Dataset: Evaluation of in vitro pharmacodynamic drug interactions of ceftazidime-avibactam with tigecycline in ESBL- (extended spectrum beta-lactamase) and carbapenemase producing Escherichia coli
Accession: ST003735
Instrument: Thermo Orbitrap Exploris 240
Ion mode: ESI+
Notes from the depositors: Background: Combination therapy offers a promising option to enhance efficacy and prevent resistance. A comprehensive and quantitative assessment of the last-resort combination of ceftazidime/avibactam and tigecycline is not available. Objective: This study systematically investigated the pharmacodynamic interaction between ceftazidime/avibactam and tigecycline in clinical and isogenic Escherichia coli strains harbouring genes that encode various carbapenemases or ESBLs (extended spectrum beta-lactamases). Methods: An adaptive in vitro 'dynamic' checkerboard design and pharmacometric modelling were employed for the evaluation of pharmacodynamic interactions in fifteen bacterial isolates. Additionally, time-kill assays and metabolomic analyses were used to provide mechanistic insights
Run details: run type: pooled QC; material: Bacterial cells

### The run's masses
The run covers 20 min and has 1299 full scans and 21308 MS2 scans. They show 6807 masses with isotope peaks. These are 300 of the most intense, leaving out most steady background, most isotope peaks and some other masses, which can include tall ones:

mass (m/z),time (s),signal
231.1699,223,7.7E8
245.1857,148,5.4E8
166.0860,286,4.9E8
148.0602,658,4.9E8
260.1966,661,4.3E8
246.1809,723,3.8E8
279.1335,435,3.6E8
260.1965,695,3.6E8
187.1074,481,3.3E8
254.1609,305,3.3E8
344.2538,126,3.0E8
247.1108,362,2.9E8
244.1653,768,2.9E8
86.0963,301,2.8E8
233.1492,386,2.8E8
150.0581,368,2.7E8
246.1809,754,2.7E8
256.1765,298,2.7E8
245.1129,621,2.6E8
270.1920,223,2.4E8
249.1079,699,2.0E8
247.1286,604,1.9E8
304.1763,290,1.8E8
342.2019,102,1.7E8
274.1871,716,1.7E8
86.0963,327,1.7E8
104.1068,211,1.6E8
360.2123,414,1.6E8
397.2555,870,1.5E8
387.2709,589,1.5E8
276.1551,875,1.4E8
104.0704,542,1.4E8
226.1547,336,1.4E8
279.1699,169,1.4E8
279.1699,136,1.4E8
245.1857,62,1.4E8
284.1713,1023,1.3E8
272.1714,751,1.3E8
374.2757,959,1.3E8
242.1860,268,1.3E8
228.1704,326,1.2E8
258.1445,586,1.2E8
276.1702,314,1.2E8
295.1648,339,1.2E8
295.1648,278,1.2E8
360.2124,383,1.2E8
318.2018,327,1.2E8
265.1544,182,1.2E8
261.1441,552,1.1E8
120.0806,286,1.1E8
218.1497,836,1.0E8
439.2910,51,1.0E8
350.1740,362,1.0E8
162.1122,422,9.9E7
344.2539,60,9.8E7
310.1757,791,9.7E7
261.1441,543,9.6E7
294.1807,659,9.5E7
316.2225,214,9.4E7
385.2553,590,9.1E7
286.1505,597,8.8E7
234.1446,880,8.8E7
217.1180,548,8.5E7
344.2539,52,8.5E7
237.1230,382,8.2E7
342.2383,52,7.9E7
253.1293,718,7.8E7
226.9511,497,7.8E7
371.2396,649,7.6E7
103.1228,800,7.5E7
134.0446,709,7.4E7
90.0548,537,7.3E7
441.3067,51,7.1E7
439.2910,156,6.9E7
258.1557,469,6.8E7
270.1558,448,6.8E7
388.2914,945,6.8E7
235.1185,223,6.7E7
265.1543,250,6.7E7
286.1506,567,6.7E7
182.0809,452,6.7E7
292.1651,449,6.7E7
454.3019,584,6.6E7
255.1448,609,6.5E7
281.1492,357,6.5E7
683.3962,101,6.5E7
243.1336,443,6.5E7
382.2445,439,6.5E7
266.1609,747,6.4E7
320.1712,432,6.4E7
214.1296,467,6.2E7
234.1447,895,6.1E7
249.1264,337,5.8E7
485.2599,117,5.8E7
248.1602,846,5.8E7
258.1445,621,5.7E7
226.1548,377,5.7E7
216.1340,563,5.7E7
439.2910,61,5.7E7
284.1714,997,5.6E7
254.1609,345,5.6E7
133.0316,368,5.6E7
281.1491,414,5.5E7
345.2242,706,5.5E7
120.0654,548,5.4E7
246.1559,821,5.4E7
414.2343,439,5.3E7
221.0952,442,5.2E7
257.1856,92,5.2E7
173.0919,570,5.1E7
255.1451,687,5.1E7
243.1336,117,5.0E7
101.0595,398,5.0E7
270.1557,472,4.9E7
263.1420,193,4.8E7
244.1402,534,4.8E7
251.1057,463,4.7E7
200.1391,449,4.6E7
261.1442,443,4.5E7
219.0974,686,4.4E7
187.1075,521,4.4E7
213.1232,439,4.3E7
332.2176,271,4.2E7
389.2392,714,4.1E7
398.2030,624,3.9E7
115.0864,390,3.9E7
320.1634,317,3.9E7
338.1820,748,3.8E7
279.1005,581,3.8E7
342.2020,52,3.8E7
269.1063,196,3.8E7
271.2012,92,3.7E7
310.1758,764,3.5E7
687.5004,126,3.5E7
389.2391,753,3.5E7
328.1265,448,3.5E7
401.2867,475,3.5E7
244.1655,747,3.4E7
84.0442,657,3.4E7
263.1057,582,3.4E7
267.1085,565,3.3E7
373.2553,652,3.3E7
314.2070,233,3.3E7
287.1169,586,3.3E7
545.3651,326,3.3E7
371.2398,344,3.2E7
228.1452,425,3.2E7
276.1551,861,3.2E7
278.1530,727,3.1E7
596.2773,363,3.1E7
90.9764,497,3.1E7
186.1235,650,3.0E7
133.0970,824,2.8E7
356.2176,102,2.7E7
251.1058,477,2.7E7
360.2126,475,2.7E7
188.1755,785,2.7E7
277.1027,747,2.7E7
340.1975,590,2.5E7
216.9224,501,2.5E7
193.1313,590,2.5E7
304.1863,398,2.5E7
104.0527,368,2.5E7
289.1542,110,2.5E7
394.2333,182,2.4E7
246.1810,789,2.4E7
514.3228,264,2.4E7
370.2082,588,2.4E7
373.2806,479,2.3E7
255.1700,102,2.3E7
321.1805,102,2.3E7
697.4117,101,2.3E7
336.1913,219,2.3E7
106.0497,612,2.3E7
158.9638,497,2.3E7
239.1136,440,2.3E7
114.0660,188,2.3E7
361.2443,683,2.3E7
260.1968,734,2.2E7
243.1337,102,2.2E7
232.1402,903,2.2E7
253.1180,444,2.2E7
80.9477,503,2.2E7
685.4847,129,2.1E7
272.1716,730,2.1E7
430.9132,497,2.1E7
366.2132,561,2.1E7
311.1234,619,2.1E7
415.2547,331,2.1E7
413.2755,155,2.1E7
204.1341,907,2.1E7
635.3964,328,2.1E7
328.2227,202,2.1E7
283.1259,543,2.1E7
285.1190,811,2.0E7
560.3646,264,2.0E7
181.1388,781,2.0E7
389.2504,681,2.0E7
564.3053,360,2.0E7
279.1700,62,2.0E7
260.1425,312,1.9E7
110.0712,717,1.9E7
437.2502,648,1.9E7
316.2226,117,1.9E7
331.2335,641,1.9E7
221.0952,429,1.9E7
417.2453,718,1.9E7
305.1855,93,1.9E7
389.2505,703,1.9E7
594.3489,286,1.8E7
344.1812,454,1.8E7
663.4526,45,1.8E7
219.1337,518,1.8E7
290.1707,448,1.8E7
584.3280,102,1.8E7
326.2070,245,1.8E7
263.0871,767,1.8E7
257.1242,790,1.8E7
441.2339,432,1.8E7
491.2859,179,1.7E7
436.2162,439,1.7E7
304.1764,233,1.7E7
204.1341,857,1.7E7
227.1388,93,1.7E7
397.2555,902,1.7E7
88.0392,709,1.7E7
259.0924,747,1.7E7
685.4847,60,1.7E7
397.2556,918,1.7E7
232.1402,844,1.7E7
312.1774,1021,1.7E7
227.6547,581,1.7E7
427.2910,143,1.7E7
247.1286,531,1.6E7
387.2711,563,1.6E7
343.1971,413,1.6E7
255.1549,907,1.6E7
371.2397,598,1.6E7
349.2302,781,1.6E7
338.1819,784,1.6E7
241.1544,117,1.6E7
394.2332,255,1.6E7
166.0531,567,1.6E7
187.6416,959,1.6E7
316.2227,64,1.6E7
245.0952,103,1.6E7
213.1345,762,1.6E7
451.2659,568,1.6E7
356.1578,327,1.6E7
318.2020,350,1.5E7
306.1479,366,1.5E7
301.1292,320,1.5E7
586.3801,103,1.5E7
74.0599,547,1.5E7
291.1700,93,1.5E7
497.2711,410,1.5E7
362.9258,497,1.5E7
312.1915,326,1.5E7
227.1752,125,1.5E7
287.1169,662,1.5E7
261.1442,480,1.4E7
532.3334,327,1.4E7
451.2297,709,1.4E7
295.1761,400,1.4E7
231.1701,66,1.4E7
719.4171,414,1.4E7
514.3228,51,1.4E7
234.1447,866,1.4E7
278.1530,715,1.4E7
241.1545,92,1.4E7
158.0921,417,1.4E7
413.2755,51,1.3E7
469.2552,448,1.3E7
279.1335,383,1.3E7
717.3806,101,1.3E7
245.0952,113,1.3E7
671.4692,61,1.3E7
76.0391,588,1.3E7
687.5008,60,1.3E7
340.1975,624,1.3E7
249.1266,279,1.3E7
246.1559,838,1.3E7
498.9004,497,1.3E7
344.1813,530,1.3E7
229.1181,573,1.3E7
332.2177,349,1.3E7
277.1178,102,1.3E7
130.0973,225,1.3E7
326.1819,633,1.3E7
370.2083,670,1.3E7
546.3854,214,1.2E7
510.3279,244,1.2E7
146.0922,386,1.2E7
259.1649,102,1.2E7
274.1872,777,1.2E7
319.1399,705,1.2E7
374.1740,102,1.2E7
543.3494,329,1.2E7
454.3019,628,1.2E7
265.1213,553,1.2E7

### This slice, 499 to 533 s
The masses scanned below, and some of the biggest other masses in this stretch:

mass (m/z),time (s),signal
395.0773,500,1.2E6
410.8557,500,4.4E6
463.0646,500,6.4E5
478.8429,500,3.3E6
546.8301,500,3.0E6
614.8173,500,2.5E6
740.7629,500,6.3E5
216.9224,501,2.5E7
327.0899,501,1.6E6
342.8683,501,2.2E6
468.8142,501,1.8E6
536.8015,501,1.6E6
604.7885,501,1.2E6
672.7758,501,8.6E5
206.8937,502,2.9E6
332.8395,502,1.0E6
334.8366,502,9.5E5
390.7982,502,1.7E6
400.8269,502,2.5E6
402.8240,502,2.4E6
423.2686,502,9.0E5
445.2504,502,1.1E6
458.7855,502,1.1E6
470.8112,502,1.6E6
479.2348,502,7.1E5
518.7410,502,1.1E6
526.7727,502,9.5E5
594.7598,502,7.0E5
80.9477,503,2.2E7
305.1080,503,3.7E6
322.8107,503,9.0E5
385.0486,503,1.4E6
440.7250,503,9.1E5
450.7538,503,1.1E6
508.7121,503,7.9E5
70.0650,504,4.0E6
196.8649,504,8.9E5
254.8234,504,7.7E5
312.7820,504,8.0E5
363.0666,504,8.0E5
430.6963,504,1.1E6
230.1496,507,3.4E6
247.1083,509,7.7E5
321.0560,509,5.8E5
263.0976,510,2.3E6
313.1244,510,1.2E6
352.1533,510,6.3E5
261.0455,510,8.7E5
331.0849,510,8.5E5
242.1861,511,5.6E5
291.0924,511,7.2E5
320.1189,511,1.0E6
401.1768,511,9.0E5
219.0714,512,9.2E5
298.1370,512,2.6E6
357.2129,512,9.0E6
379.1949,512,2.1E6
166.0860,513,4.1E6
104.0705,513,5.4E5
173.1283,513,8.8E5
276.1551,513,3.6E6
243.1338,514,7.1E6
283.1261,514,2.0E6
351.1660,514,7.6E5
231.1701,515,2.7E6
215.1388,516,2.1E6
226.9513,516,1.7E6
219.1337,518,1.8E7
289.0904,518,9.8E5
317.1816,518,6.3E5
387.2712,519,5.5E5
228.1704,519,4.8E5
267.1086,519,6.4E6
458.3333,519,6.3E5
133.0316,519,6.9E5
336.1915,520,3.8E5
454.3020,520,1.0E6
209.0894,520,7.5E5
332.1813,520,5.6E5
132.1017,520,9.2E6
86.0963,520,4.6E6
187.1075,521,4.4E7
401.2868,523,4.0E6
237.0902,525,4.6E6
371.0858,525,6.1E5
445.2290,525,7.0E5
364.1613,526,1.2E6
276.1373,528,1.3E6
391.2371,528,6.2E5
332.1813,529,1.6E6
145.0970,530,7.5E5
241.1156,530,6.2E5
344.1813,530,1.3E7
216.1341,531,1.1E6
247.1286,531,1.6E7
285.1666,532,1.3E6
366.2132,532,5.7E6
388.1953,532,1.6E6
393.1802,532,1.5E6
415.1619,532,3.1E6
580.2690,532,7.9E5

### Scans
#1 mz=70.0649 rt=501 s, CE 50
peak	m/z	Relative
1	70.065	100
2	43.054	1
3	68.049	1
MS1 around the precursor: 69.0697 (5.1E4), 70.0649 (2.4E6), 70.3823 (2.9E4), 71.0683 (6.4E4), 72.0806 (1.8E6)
Ion formula C4H8N+; adduct and structure open. May be an in-source fragment.
Peak assignments: 43.054 C3H7+ | 70.065 C4H8N+ (precursor)

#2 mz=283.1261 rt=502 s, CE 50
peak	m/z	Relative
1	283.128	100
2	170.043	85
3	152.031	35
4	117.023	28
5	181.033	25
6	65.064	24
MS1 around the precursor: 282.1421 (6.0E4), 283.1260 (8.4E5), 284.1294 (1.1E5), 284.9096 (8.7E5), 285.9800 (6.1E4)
Likely formula C11H20N2O5 ([M+Na]+, ion C11H20N2NaO5+). Likely class: Carboxylic acids and derivatives.
Candidates for C11H20N2O5 [M+Na]+, with the chance of each: gamma-Glutamylleucine, CC(C)CC(NC(=O)CCC(N)C(=O)O)C(=O)O, p=5% | gamma-Glu-Ile, CCC(C)C(NC(=O)CCC(N)C(=O)O)C(=O)O, p=4% | CN(C)CCCC(=O)NC(CCC(=O)O)C(=O)O (in silico), p=3% | something else, p=88%
Peak assignments: 152.031 C5H7NNaO3+ | 170.043 C5H9NNaO4+ | 283.128 C11H20N2NaO5+ (precursor)

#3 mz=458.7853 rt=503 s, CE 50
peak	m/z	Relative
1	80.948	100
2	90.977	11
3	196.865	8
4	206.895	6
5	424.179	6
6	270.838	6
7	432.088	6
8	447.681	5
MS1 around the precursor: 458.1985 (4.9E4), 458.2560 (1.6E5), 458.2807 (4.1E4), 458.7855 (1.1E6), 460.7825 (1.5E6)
Likely inorganic or metal-containing ion.

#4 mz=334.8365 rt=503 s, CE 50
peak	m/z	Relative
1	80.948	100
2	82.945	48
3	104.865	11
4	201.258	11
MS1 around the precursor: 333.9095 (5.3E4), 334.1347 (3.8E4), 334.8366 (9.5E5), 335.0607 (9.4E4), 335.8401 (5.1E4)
Likely inorganic or metal-containing ion.

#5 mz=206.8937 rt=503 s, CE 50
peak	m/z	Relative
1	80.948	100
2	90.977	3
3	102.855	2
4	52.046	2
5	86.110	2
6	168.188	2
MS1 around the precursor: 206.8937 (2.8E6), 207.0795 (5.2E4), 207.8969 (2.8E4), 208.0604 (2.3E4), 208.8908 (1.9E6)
Probably not a sample metabolite as such: salt cluster ion, CHO2Cl2Na4+. A better scan would help confirm this.

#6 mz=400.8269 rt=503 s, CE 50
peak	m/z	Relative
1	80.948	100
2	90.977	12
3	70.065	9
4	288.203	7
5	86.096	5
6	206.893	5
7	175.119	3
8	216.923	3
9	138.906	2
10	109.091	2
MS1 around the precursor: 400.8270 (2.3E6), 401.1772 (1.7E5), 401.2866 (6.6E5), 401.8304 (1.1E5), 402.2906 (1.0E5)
Likely inorganic or metal-containing ion.

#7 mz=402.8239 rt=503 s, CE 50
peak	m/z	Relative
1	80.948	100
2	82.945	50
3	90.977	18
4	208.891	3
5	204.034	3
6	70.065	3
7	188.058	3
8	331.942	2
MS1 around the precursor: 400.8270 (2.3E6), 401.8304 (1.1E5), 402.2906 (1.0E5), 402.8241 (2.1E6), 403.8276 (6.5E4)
Likely inorganic or metal-containing ion. A better scan would help confirm this.

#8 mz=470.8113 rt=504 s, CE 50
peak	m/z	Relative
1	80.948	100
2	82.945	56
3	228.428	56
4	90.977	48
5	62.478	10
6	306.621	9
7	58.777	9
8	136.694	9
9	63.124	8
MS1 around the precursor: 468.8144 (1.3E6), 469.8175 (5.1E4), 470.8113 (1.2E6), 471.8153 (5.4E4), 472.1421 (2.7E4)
Likely inorganic or metal-containing ion.

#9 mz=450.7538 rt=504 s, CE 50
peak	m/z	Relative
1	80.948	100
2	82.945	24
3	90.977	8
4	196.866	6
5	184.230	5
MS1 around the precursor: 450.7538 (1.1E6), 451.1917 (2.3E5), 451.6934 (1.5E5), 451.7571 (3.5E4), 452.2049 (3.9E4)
Likely inorganic or metal-containing ion.

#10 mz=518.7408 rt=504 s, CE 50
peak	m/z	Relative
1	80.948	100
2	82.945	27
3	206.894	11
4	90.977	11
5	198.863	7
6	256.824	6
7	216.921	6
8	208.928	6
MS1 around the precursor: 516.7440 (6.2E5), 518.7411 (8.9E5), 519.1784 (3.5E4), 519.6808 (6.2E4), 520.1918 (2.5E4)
Likely inorganic or metal-containing ion.

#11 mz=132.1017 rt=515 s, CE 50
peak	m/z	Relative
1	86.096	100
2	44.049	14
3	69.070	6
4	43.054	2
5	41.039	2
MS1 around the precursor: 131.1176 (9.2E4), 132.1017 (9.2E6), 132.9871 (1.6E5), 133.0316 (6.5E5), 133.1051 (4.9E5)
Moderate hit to Leucine, CC(C)CC(N)C(=O)O; C6H13NO2 as [M+H]+. The formula is firmer than the structure. Ambiguous: Norleucine (CCCCC(N)C(=O)O) fits too. Class: Carboxylic acids and derivatives.
Peak assignments: 41.039 C3H5+ | 43.054 C3H7+ | 44.049 C2H6N+ | 69.070 C5H9+ | 86.096 C5H12N+

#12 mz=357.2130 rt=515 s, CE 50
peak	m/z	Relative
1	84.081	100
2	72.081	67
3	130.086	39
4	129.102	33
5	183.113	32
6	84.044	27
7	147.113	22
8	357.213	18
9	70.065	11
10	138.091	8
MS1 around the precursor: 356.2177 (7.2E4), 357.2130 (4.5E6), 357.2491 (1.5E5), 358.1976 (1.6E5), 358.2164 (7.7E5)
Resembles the [M+H]+ spectrum of PyroGlu-Pro-Lys (NCCCCC(NC(=O)C1CCCN1C(=O)C1CCC(=O)N1)C(=O)O, m/z 355.1976); the precursor differs by +H2. 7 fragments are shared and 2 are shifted. So [M+H]+ of C16H28N4O5. Reads as two more hydrogens (a reduced form). The link is tentative.
Peak assignments: 70.065 C4H8N+ | 72.081 C4H10N+ | 84.044 C4H6NO+ | 84.081 C5H10N+ | 129.102 C6H13N2O+ | 130.086 C6H12NO2+ | 147.113 C6H15N2O2+ | 183.113 C9H15N2O2+ | 357.213 C16H29N4O5+ (precursor)

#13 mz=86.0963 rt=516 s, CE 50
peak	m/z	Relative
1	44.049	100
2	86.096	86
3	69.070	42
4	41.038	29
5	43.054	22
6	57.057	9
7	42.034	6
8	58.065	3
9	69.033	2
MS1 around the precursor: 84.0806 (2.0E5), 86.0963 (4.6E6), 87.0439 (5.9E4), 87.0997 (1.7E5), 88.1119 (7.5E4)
Ion formula C5H12N+; adduct and structure open. May be an in-source fragment.
Peak assignments: 41.038 C3H5+ | 42.034 C2H4N+ | 43.054 C3H7+ | 44.049 C2H6N+ | 69.070 C5H9+ | 86.096 C5H12N+ (precursor)

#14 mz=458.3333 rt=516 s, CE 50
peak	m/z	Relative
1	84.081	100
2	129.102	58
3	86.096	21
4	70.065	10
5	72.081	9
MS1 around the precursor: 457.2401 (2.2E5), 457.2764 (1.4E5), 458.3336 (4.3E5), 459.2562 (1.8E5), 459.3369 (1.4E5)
Ion formula C22H44N5O5+; adduct and structure open. Likely class: Polypeptides.
Peak assignments: 70.065 C4H8N+ | 72.081 C4H10N+ | 84.081 C5H10N+ | 86.096 C5H12N+ | 129.102 C6H13N2O+

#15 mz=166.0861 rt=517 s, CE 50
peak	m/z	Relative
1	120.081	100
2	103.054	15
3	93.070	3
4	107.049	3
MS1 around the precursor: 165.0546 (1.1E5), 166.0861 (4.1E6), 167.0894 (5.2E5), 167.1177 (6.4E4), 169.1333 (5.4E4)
Phenylalanine, C9H11NO2, [M+H]+, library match (level 2). SMILES NC(Cc1ccccc1)C(=O)O. Compound class: Organic acids and derivatives > Carboxylic acids and derivatives.
Peak assignments: 93.070 C7H9+ | 103.054 C8H7+ | 107.049 C7H7O+ | 120.081 C8H10N+

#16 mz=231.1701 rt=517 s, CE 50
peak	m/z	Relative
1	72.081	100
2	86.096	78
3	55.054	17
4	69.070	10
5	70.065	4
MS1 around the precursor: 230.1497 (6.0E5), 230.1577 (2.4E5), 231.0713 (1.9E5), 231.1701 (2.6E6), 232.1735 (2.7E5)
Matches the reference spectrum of ValylIsoleucine. Formula C11H22N2O3, ion [M+H]+, structure CCC(C)C(NC(=O)C(N)C(C)C)C(=O)O. Stereochemistry is not determined. Belongs to Organic acids and derivatives > Carboxylic acids and derivatives.
Peak assignments: 55.054 C4H7+ | 70.065 C4H8N+ | 72.081 C4H10N+ | 86.096 C5H12N+

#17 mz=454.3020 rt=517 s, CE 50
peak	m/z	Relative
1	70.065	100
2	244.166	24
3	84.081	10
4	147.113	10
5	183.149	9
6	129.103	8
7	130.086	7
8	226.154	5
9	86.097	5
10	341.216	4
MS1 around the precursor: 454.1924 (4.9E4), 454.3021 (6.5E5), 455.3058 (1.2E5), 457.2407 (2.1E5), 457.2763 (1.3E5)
Likely formula C22H39N5O5 ([M+H]+, ion C22H40N5O5+). Likely class: Polypeptides.
Candidates for C22H39N5O5 [M+H]+, with the chance of each: CCC(C)C(N)C(=O)N1CCCC1C(=O)N1CCCC1C(=O)NC(CCCCN)C(=O)O (in silico), p=20% | something else, p=80%
Peak assignments: 70.065 C4H8N+ | 84.081 C5H10N+ | 86.097 C5H12N+ | 129.103 C6H13N2O+ | 130.086 C6H12NO2+ | 147.113 C6H15N2O2+ | 183.149 C10H19N2O+ | 244.166 C11H22N3O3+

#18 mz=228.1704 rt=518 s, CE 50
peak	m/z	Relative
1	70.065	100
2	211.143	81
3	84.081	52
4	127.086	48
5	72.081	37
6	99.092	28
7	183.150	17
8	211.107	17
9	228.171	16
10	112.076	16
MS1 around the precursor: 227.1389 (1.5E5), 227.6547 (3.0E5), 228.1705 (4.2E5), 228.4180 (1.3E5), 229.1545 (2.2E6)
Ion formula C11H22N3O2+; adduct and structure open.
Candidates for C11H21N3O2 [M+H]+, with the chance of each: CC(C)CC1NC(=O)C(CCCN)NC1=O (in silico), p=7% | 3-(4-aminobutyl)-6-propan-2-ylpiperazine-2,5-dione, CC(C)C1NC(=O)C(CCCCN)NC1=O (in silico), p=4% | something else, p=89%
Peak assignments: 70.065 C4H8N+ | 72.081 C4H10N+ | 84.081 C5H10N+ | 99.092 C5H11N2+ | 112.076 C6H10NO+ | 127.086 C6H11N2O+ | 183.150 C10H19N2O+ | 211.143 C11H19N2O2+ | 228.171 C11H22N3O2+ (precursor)

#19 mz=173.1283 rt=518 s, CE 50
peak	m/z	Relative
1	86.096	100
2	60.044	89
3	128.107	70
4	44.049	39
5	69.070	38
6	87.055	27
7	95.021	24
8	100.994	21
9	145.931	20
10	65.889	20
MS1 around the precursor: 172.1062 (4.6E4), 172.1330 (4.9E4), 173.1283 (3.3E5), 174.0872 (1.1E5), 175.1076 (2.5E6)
Ion formula C8H17N2O2+; adduct and structure open. Likely class: Carboxylic acids and derivatives.
Candidates for C8H16N2O2 [M+H]+, with the chance of each: 2-acetamido-3-methylpentanamide, CCC(C)C(NC(C)=O)C(N)=O, p=14% | 2-acetamido-4-methylpentanamide, CC(=O)NC(CC(C)C)C(N)=O, p=6% | something else, p=80%
Peak assignments: 44.049 C2H6N+ | 60.044 C2H6NO+ | 69.070 C5H9+ | 86.096 C5H12N+ | 87.055 C3H7N2O+ | 128.107 C7H14NO+

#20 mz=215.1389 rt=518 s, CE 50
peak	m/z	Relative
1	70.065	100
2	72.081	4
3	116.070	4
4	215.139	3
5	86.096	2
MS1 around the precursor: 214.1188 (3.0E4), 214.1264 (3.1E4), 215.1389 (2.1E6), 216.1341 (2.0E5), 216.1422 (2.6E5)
[M+H]+ of C10H18N2O3; probably H-Pro-Val-OH, CC(C)C(NC(=O)C1CCCN1)C(=O)O or a near isomer. Likely class: Carboxylic acids and derivatives.
Peak assignments: 70.065 C4H8N+ | 72.081 C4H10N+ | 116.070 C5H10NO2+ | 215.139 C10H19N2O3+ (precursor)

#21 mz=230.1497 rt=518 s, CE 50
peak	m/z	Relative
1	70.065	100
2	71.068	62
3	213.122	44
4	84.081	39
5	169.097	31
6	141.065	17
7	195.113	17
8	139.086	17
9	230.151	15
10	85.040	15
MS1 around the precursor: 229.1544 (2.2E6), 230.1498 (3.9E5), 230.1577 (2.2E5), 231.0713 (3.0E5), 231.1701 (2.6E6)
Best ion formula, uncertain: C10H20N3O3+.
Peak assignments: 70.065 C4H8N+ | 84.081 C5H10N+ | 85.040 C3H5N2O+ | 139.086 C7H11N2O+ | 141.065 C6H9N2O2+ | 169.097 C8H13N2O2+ | 195.113 C10H15N2O2+ | 213.122 C10H17N2O3+ | 230.151 C10H20N3O3+ (precursor)

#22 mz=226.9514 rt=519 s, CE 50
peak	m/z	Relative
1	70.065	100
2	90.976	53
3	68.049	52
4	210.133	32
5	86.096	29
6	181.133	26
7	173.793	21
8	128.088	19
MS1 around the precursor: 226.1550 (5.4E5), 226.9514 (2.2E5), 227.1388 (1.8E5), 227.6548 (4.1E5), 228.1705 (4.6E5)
Likely salt cluster ion. A better scan would help confirm this. The spectrum may be mixed.

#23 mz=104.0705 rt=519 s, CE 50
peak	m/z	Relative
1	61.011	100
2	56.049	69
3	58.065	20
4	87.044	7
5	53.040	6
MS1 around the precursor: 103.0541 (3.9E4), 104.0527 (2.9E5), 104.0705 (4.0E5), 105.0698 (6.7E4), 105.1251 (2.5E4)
Likely formula C4H9NO2 ([M+H]+, ion C4H10NO2+). Some main peaks are unassigned, so the spectrum may be mixed.

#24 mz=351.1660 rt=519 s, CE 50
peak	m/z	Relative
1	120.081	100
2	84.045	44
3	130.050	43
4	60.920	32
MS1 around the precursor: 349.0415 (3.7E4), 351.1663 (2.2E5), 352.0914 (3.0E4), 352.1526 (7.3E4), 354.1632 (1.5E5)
Likely formula C16H22N4O5 ([M+H]+, ion C16H23N4O5+).
Candidates for C16H22N4O5 [M+H]+, with the chance of each: Phe-Gly-Gln, NC(=O)CCC(NC(=O)CNC(=O)C(N)Cc1ccccc1)C(=O)O, p=6% | Gly-Phe-Gln, NCC(=O)NC(Cc1ccccc1)C(=O)NC(CCC(N)=O)C(=O)O, p=5% | COC(=O)C(CC(N)=O)NC(=O)CNC(=O)C(N)Cc1ccccc1 (in silico), p=4% | something else, p=85%
Peak assignments: 84.045 C4H6NO+ | 120.081 C8H10N+ | 130.050 C5H8NO3+

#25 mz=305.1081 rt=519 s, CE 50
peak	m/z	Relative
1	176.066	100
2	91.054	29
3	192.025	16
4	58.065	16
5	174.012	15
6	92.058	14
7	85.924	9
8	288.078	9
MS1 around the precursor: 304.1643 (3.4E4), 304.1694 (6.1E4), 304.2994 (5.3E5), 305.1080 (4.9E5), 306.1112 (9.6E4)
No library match. No confident formula. Mass differences fit C5H7NO3 to 176.066. By mass alone: 91.054 C7H7+, 58.065 C3H8N+. Often a marker: 91.054 (benzyl or tropylium); isomers are possible.

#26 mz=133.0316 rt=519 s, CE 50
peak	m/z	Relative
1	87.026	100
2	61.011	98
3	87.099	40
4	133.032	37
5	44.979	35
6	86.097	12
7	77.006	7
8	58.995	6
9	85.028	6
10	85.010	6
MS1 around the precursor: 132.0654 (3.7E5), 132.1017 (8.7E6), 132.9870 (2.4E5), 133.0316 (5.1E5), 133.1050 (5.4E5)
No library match. No confident formula. Mass differences fit CH2O2 to 87.026. By mass alone: 85.028 C4H5O2+. The spectrum may be mixed.

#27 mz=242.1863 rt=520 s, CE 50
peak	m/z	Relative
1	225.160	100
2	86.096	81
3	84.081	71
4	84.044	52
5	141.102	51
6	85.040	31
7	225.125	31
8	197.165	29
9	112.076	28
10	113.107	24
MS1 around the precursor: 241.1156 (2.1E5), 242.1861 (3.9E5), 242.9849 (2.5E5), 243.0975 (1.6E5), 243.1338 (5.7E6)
Ion formula C12H24N3O2+; adduct and structure open. Likely class: Carboximidic acids and derivatives.
Candidates for C12H23N3O2 [M+H]+, with the chance of each: 3-(4-aminobutyl)-6-(2-methylpropyl)piperazine-2,5-dione, CC(C)CC1NC(=O)C(CCCCN)NC1=O, p=14% | 3-(4-aminobutyl)-6-[(2S)-butan-2-yl]piperazine-2,5-dione, CCC(C)C1NC(=O)C(CCCCN)NC1=O (in silico), p=4% | something else, p=82%
Peak assignments: 84.044 C4H6NO+ | 84.081 C5H10N+ | 85.040 C3H5N2O+ | 86.096 C5H12N+ | 112.076 C6H10NO+ | 113.107 C6H13N2+ | 141.102 C7H13N2O+ | 197.165 C11H21N2O+ | 225.160 C12H21N2O2+

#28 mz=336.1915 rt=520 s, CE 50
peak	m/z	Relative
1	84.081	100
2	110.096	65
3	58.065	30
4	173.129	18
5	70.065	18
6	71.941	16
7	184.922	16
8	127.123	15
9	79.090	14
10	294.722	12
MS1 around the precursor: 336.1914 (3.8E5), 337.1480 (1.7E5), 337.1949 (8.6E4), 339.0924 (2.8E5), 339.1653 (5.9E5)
Likely formula C17H25N3O4 ([M+H]+, ion C17H26N3O4+). Likely class: Carboxylic acids and derivatives.
Candidates for C17H25N3O4 [M+H]+, with the chance of each: NCCCN1CCCC1C(=O)NC(Cc1ccc(O)cc1)C(=O)O (in silico), p=12% | something else, p=88%
Peak assignments: 58.065 C3H8N+ | 70.065 C4H8N+ | 84.081 C5H10N+ | 110.096 C7H12N+ | 127.123 C7H15N2+ | 173.129 C8H17N2O2+

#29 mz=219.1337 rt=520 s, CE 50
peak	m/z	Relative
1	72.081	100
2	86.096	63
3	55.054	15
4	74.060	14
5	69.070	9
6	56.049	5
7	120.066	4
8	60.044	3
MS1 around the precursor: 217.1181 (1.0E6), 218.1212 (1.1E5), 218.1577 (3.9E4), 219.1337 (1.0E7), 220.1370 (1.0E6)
Likely formula C9H18N2O4 ([M+H]+, ion C9H19N2O4+). Likely class: Carboxylic acids and derivatives.
Candidates for C9H18N2O4 [M+H]+, with the chance of each: isoleucylserine, CCC(C)C(N)C(=O)NC(CO)C(=O)O, p=26% | Leu-Ser, CC(C)CC(N)C(=O)NC(CO)C(=O)O, p=6% | something else, p=68%
Peak assignments: 55.054 C4H7+ | 56.049 C3H6N+ | 69.070 C5H9+ | 72.081 C4H10N+ | 74.060 C3H8NO+ | 86.096 C5H12N+

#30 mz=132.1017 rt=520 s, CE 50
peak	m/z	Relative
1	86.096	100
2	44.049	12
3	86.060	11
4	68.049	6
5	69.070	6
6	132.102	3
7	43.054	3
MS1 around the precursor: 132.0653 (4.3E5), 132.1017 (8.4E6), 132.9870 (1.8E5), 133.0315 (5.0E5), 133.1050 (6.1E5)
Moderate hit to Leucine, CC(C)CC(N)C(=O)O; C6H13NO2 as [M+H]+. The formula is firmer than the structure. The spectrum does not separate it from Norleucine (CCCCC(N)C(=O)O). (Organic acids and derivatives / Carboxylic acids and derivatives).
Peak assignments: 43.054 C3H7+ | 44.049 C2H6N+ | 69.070 C5H9+ | 86.096 C5H12N+ | 132.102 C6H14NO2+ (precursor)

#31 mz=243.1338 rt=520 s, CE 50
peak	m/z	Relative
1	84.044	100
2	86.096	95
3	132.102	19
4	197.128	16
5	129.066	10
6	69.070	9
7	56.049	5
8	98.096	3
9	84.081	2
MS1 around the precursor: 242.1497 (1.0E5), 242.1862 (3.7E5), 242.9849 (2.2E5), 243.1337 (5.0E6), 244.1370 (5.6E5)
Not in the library, but it fragments like Pyroglutamylvaline (CC(C)C(NC(=O)C1CCC(=O)N1)C(=O)O) offset by +14.0157 = +CH2. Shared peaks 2, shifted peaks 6. Ion C11H19N2O4+, neutral C11H18N2O4. Reads as one more CH2 (methylated form or homolog). The scaffold is a hypothesis.
Peak assignments: 56.049 C3H6N+ | 69.070 C5H9+ | 84.044 C4H6NO+ | 84.081 C5H10N+ | 86.096 C5H12N+ | 129.066 C5H9N2O2+ | 132.102 C6H14NO2+ | 197.128 C10H17N2O2+

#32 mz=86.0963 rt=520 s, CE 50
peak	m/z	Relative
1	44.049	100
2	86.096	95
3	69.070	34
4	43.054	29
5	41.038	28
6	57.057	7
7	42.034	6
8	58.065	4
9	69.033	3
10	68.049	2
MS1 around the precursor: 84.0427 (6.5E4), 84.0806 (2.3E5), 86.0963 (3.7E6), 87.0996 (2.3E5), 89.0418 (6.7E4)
Ion formula C5H12N+; adduct and structure open. May be an in-source fragment.
Peak assignments: 41.038 C3H5+ | 42.034 C2H4N+ | 43.054 C3H7+ | 44.049 C2H6N+ | 58.065 C3H8N+ | 69.070 C5H9+ | 86.096 C5H12N+ (precursor)

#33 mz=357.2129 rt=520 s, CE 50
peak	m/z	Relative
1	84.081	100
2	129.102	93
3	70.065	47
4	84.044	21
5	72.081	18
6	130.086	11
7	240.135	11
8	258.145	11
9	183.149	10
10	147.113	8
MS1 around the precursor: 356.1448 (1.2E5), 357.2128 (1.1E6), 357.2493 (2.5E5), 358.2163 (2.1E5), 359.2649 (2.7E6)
Ion formula C16H29N4O5+; adduct and structure open.
Peak assignments: 70.065 C4H8N+ | 72.081 C4H10N+ | 84.044 C4H6NO+ | 84.081 C5H10N+ | 129.102 C6H13N2O+ | 130.086 C6H12NO2+ | 147.113 C6H15N2O2+ | 183.149 C10H19N2O+ | 240.135 C13H20O4+• | 258.145 C11H20N3O4+

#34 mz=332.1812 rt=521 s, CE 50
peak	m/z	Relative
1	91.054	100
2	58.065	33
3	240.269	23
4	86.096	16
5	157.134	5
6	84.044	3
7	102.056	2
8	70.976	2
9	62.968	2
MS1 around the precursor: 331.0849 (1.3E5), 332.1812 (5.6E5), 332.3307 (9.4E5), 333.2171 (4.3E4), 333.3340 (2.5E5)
Likely formula C14H25N3O6 ([M+H]+, ion C14H26N3O6+). Likely class: Polypeptides.
Candidates for C14H25N3O6 [M+H]+, with the chance of each: Ile-Ala-Glu, CCC(C)C(N)C(=O)NC(C)C(=O)NC(CCC(=O)O)C(=O)O, p=27% | Ala-Ile-Glu, CCC(C)C(NC(=O)C(C)N)C(=O)NC(CCC(=O)O)C(=O)O, p=13% | something else, p=60%
Peak assignments: 58.065 C3H8N+ | 86.096 C5H12N+ | 91.054 C7H7+ | 157.134 C8H17N2O+

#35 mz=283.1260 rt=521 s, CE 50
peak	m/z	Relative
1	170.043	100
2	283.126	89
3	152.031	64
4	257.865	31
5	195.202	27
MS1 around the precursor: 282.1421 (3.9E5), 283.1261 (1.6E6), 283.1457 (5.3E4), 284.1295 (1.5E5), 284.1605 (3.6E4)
Likely formula C11H20N2O5 ([M+Na]+, ion C11H20N2NaO5+). Likely class: Carboxylic acids and derivatives.
Peak assignments: 152.031 C5H7NNaO3+ | 170.043 C5H9NNaO4+ | 283.126 C11H20N2NaO5+ (precursor)

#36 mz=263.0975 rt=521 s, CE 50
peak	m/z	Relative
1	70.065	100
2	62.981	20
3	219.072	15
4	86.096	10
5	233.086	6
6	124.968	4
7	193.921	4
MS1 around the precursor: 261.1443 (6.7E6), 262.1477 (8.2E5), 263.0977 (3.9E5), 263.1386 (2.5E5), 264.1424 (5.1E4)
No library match. No confident formula. By mass alone: 70.065 C4H8N+. Often a marker: 70.065 (proline immonium); isomers are possible.

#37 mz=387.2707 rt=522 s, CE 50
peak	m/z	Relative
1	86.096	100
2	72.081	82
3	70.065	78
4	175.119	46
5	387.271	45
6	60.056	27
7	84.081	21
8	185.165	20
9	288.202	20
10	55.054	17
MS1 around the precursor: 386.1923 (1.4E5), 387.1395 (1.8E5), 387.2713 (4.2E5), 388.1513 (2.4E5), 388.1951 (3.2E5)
Tentatively VIR, CCC(C)C(NC(=O)C(N)C(C)C)C(=O)NC(CCCN=C(N)N)C(=O)O or a related isomer (C17H34N6O4, [M+H]+). Likely class: Polypeptides.
Candidates for C17H34N6O4 [M+H]+, with the chance of each: VIR, CCC(C)C(NC(=O)C(N)C(C)C)C(=O)NC(CCCN=C(N)N)C(=O)O, p=18% | valylleucylarginine, CC(C)CC(NC(=O)C(N)C(C)C)C(=O)NC(CCCN=C(N)N)C(=O)O, p=10% | something else, p=72%
Peak assignments: 55.054 C4H7+ | 70.065 C4H8N+ | 72.081 C4H10N+ | 84.081 C5H10N+ | 86.096 C5H12N+ | 175.119 C6H15N4O2+ | 185.165 C10H21N2O+ | 288.202 C12H26N5O3+ | 387.271 C17H35N6O4+ (precursor)

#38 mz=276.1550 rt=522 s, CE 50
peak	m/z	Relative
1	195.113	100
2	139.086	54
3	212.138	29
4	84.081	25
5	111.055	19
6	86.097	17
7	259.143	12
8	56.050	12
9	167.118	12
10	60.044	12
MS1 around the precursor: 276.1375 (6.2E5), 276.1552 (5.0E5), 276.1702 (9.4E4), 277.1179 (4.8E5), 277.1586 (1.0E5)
Best ion formula, uncertain: C11H22N3O5+. Likely class: Carboxylic acids and derivatives. The spectrum may be mixed.
Peak assignments: 56.050 C3H6N+ | 60.044 C2H6NO+ | 84.081 C5H10N+ | 86.097 C5H12N+ | 111.055 C5H7N2O+ | 139.086 C7H11N2O+ | 167.118 C9H15N2O+ | 195.113 C10H15N2O2+ | 212.138 C10H18N3O2+

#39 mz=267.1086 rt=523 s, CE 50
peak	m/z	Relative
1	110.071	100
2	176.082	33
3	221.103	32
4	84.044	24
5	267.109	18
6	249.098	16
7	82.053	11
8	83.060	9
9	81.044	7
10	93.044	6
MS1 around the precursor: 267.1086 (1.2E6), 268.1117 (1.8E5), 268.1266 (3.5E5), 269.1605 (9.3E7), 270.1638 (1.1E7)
Tentatively O=C1CCC(C(=O)NC(Cc2cnc[nH]2)C(=O)O)N1 or a related isomer (C11H14N4O4, [M+H]+). Likely class: Carboxylic acids and derivatives.
Candidates for C11H14N4O4 [M+H]+, with the chance of each: O=C1CCC(C(=O)NC(Cc2cnc[nH]2)C(=O)O)N1, p=37% | something else, p=63%
Peak assignments: 81.044 C4H5N2+ | 83.060 C4H7N2+ | 84.044 C4H6NO+ | 93.044 C5H5N2+ | 110.071 C5H8N3+ | 176.082 C9H10N3O+ | 221.103 C10H13N4O2+ | 249.098 C11H13N4O3+ | 267.109 C11H15N4O4+ (precursor)

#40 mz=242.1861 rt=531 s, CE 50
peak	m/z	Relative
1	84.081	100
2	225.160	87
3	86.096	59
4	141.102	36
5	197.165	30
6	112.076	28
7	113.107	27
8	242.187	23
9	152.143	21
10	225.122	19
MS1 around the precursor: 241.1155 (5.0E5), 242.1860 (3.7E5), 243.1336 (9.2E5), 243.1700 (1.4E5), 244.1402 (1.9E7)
Likely formula C12H23N3O2 ([M+H]+, ion C12H24N3O2+).
Candidates for C12H23N3O2 [M+H]+, with the chance of each: 3-(4-aminobutyl)-6-(2-methylpropyl)piperazine-2,5-dione, CC(C)CC1NC(=O)C(CCCCN)NC1=O, p=34% | 3-(4-aminobutyl)-6-[(2S)-butan-2-yl]piperazine-2,5-dione, CCC(C)C1NC(=O)C(CCCCN)NC1=O (in silico), p=12% | something else, p=54%
Peak assignments: 84.081 C5H10N+ | 86.096 C5H12N+ | 112.076 C6H10NO+ | 113.107 C6H13N2+ | 141.102 C7H13N2O+ | 152.143 C10H18N+ | 197.165 C11H21N2O+ | 225.160 C12H21N2O2+ | 242.187 C12H24N3O2+ (precursor)

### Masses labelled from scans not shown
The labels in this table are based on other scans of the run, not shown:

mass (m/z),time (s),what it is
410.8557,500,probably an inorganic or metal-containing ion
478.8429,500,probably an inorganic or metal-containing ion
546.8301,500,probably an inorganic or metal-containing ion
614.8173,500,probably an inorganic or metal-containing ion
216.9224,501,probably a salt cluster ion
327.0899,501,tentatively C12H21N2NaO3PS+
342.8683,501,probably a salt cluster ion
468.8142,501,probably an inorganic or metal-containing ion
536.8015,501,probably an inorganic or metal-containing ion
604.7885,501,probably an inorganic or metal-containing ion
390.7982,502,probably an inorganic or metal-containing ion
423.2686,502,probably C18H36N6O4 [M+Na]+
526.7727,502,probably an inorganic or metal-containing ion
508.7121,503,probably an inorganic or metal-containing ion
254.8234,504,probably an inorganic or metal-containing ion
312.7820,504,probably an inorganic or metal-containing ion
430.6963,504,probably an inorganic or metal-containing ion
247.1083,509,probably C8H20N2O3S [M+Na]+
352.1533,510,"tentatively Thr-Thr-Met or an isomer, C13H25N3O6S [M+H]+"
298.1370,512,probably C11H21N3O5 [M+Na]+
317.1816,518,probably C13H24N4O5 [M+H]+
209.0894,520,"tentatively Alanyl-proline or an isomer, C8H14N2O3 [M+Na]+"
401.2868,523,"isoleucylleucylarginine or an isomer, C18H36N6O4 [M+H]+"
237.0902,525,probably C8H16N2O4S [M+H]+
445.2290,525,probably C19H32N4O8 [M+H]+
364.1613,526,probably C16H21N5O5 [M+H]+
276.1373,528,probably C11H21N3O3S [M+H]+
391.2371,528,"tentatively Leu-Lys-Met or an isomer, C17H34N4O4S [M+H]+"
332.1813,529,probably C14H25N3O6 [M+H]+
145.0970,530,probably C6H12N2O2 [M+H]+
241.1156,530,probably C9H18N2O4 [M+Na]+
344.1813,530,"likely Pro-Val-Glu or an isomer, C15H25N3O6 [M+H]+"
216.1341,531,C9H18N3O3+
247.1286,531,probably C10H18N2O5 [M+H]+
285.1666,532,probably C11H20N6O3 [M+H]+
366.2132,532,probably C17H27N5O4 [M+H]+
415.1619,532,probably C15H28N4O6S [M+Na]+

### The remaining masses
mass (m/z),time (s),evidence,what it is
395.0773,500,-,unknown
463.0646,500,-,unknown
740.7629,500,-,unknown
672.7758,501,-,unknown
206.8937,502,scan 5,probably a salt cluster ion
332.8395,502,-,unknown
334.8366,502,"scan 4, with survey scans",probably an isotope peak of 332.8395
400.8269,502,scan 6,probably an inorganic or metal-containing ion
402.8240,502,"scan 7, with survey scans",probably an isotope peak of 400.8269
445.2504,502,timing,probably [M+2Na-H]+ of the molecule that gives 423.2686 (C18H36N6O4)
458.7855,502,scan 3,probably an inorganic or metal-containing ion
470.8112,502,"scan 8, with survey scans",probably an isotope peak of 468.8142
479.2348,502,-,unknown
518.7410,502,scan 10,probably an inorganic or metal-containing ion
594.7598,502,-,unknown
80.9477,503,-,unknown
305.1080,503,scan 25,unknown
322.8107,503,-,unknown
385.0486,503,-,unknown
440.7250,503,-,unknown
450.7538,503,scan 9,probably an inorganic or metal-containing ion
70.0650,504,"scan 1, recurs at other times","C4H8N+ (perhaps background, or a peak's tail)"
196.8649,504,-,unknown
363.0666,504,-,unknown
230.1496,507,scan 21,tentatively C10H20N3O3+
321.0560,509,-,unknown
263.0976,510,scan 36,unknown
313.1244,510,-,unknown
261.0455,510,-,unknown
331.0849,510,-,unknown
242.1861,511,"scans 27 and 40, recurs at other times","probably C12H23N3O2 [M+H]+ (perhaps background, or a peak's tail)"
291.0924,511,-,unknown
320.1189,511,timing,probably [M+2Na-H]+ of the molecule that gives 298.1370 (C11H21N3O5)
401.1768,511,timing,probably [M+2Na-H]+ of the molecule that gives 357.2129 (C16H28N4O5)
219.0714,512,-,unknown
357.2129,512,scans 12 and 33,probably C16H28N4O5 [M+H]+
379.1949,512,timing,probably [M+Na]+ of the molecule that gives 357.2129 (C16H28N4O5)
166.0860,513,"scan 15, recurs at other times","putatively Phenylalanine, C9H11NO2 [M+H]+ (perhaps background, or a peak's tail)"
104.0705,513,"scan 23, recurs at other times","probably C4H9NO2 [M+H]+ (the spectrum may be mixed) (perhaps background, or a peak's tail)"
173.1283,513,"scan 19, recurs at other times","C8H17N2O2+ (perhaps background, or a peak's tail)"
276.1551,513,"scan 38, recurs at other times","tentatively C11H22N3O5+ (the spectrum may be mixed) (perhaps background, or a peak's tail)"
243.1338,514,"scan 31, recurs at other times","C11H19N2O4+ (perhaps background, or a peak's tail)"
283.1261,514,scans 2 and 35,probably C11H20N2O5 [M+Na]+
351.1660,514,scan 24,probably C16H22N4O5 [M+H]+
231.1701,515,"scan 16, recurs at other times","putatively ValylIsoleucine or an isomer, C11H22N2O3 [M+H]+ (perhaps background, or a peak's tail)"
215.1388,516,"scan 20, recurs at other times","likely H-Pro-Val-OH or an isomer, C10H18N2O3 [M+H]+ (perhaps background, or a peak's tail)"
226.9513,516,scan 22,probably a salt cluster ion
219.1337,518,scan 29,probably C9H18N2O4 [M+H]+
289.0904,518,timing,probably [M+Na]+ of the molecule that gives 267.1086 (tentatively O=C1CCC(C(=O)NC(Cc2cnc[nH]2)C(=O)O)N1 or an isomer)
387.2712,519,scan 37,"tentatively VIR or an isomer, C17H34N6O4 [M+H]+"
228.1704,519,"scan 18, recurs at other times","C11H22N3O2+ (perhaps background, or a peak's tail)"
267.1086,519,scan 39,"tentatively O=C1CCC(C(=O)NC(Cc2cnc[nH]2)C(=O)O)N1 or an isomer, C11H14N4O4 [M+H]+"
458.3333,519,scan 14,C22H44N5O5+
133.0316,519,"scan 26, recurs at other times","unknown (perhaps background, or a peak's tail)"
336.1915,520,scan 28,probably C17H25N3O4 [M+H]+
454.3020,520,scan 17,probably C22H39N5O5 [M+H]+
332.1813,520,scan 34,probably C14H25N3O6 [M+H]+
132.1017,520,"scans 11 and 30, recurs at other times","tentatively Leucine or an isomer, C6H13NO2 [M+H]+ (perhaps background, or a peak's tail)"
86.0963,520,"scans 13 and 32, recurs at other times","C5H12N+ (perhaps background, or a peak's tail)"
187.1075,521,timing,probably [M+H]+ of the molecule that gives 209.0894 (tentatively Alanyl-proline or an isomer)
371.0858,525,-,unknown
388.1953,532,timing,probably [M+Na]+ of the molecule that gives 366.2132 (C17H27N5O4)
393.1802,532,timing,probably [M+H]+ of the molecule that gives 415.1619 (C15H28N4O6S)
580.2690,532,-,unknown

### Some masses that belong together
- At 502 s, 2 masses probably come from one molecule, C18H36N6O4: 423.2686 [M+Na]+ and 445.2504 [M+2Na-H]+.
- At 512 s, 3 masses probably come from one molecule, C16H28N4O5: 357.2129 [M+H]+, 379.1949 [M+Na]+ and 401.1768 [M+2Na-H]+.
- At 512 s, 2 masses probably come from one molecule, C11H21N3O5: 298.1370 [M+Na]+ and 320.1189 [M+2Na-H]+.
- At 519 s, 2 masses probably come from one molecule, tentatively O=C1CCC(C(=O)NC(Cc2cnc[nH]2)C(=O)O)N1 or an isomer (C11H14N4O4): 267.1086 [M+H]+ and 289.0904 [M+Na]+.
- At 520 s, 2 masses probably come from one molecule, tentatively Alanyl-proline or an isomer (C8H14N2O3): 209.0894 [M+Na]+ and 187.1075 [M+H]+.
- At 532 s, 2 masses probably come from one molecule, C17H27N5O4: 366.2132 [M+H]+ and 388.1953 [M+Na]+.
- At 532 s, 2 masses probably come from one molecule, C15H28N4O6S: 415.1619 [M+Na]+ and 393.1802 [M+H]+.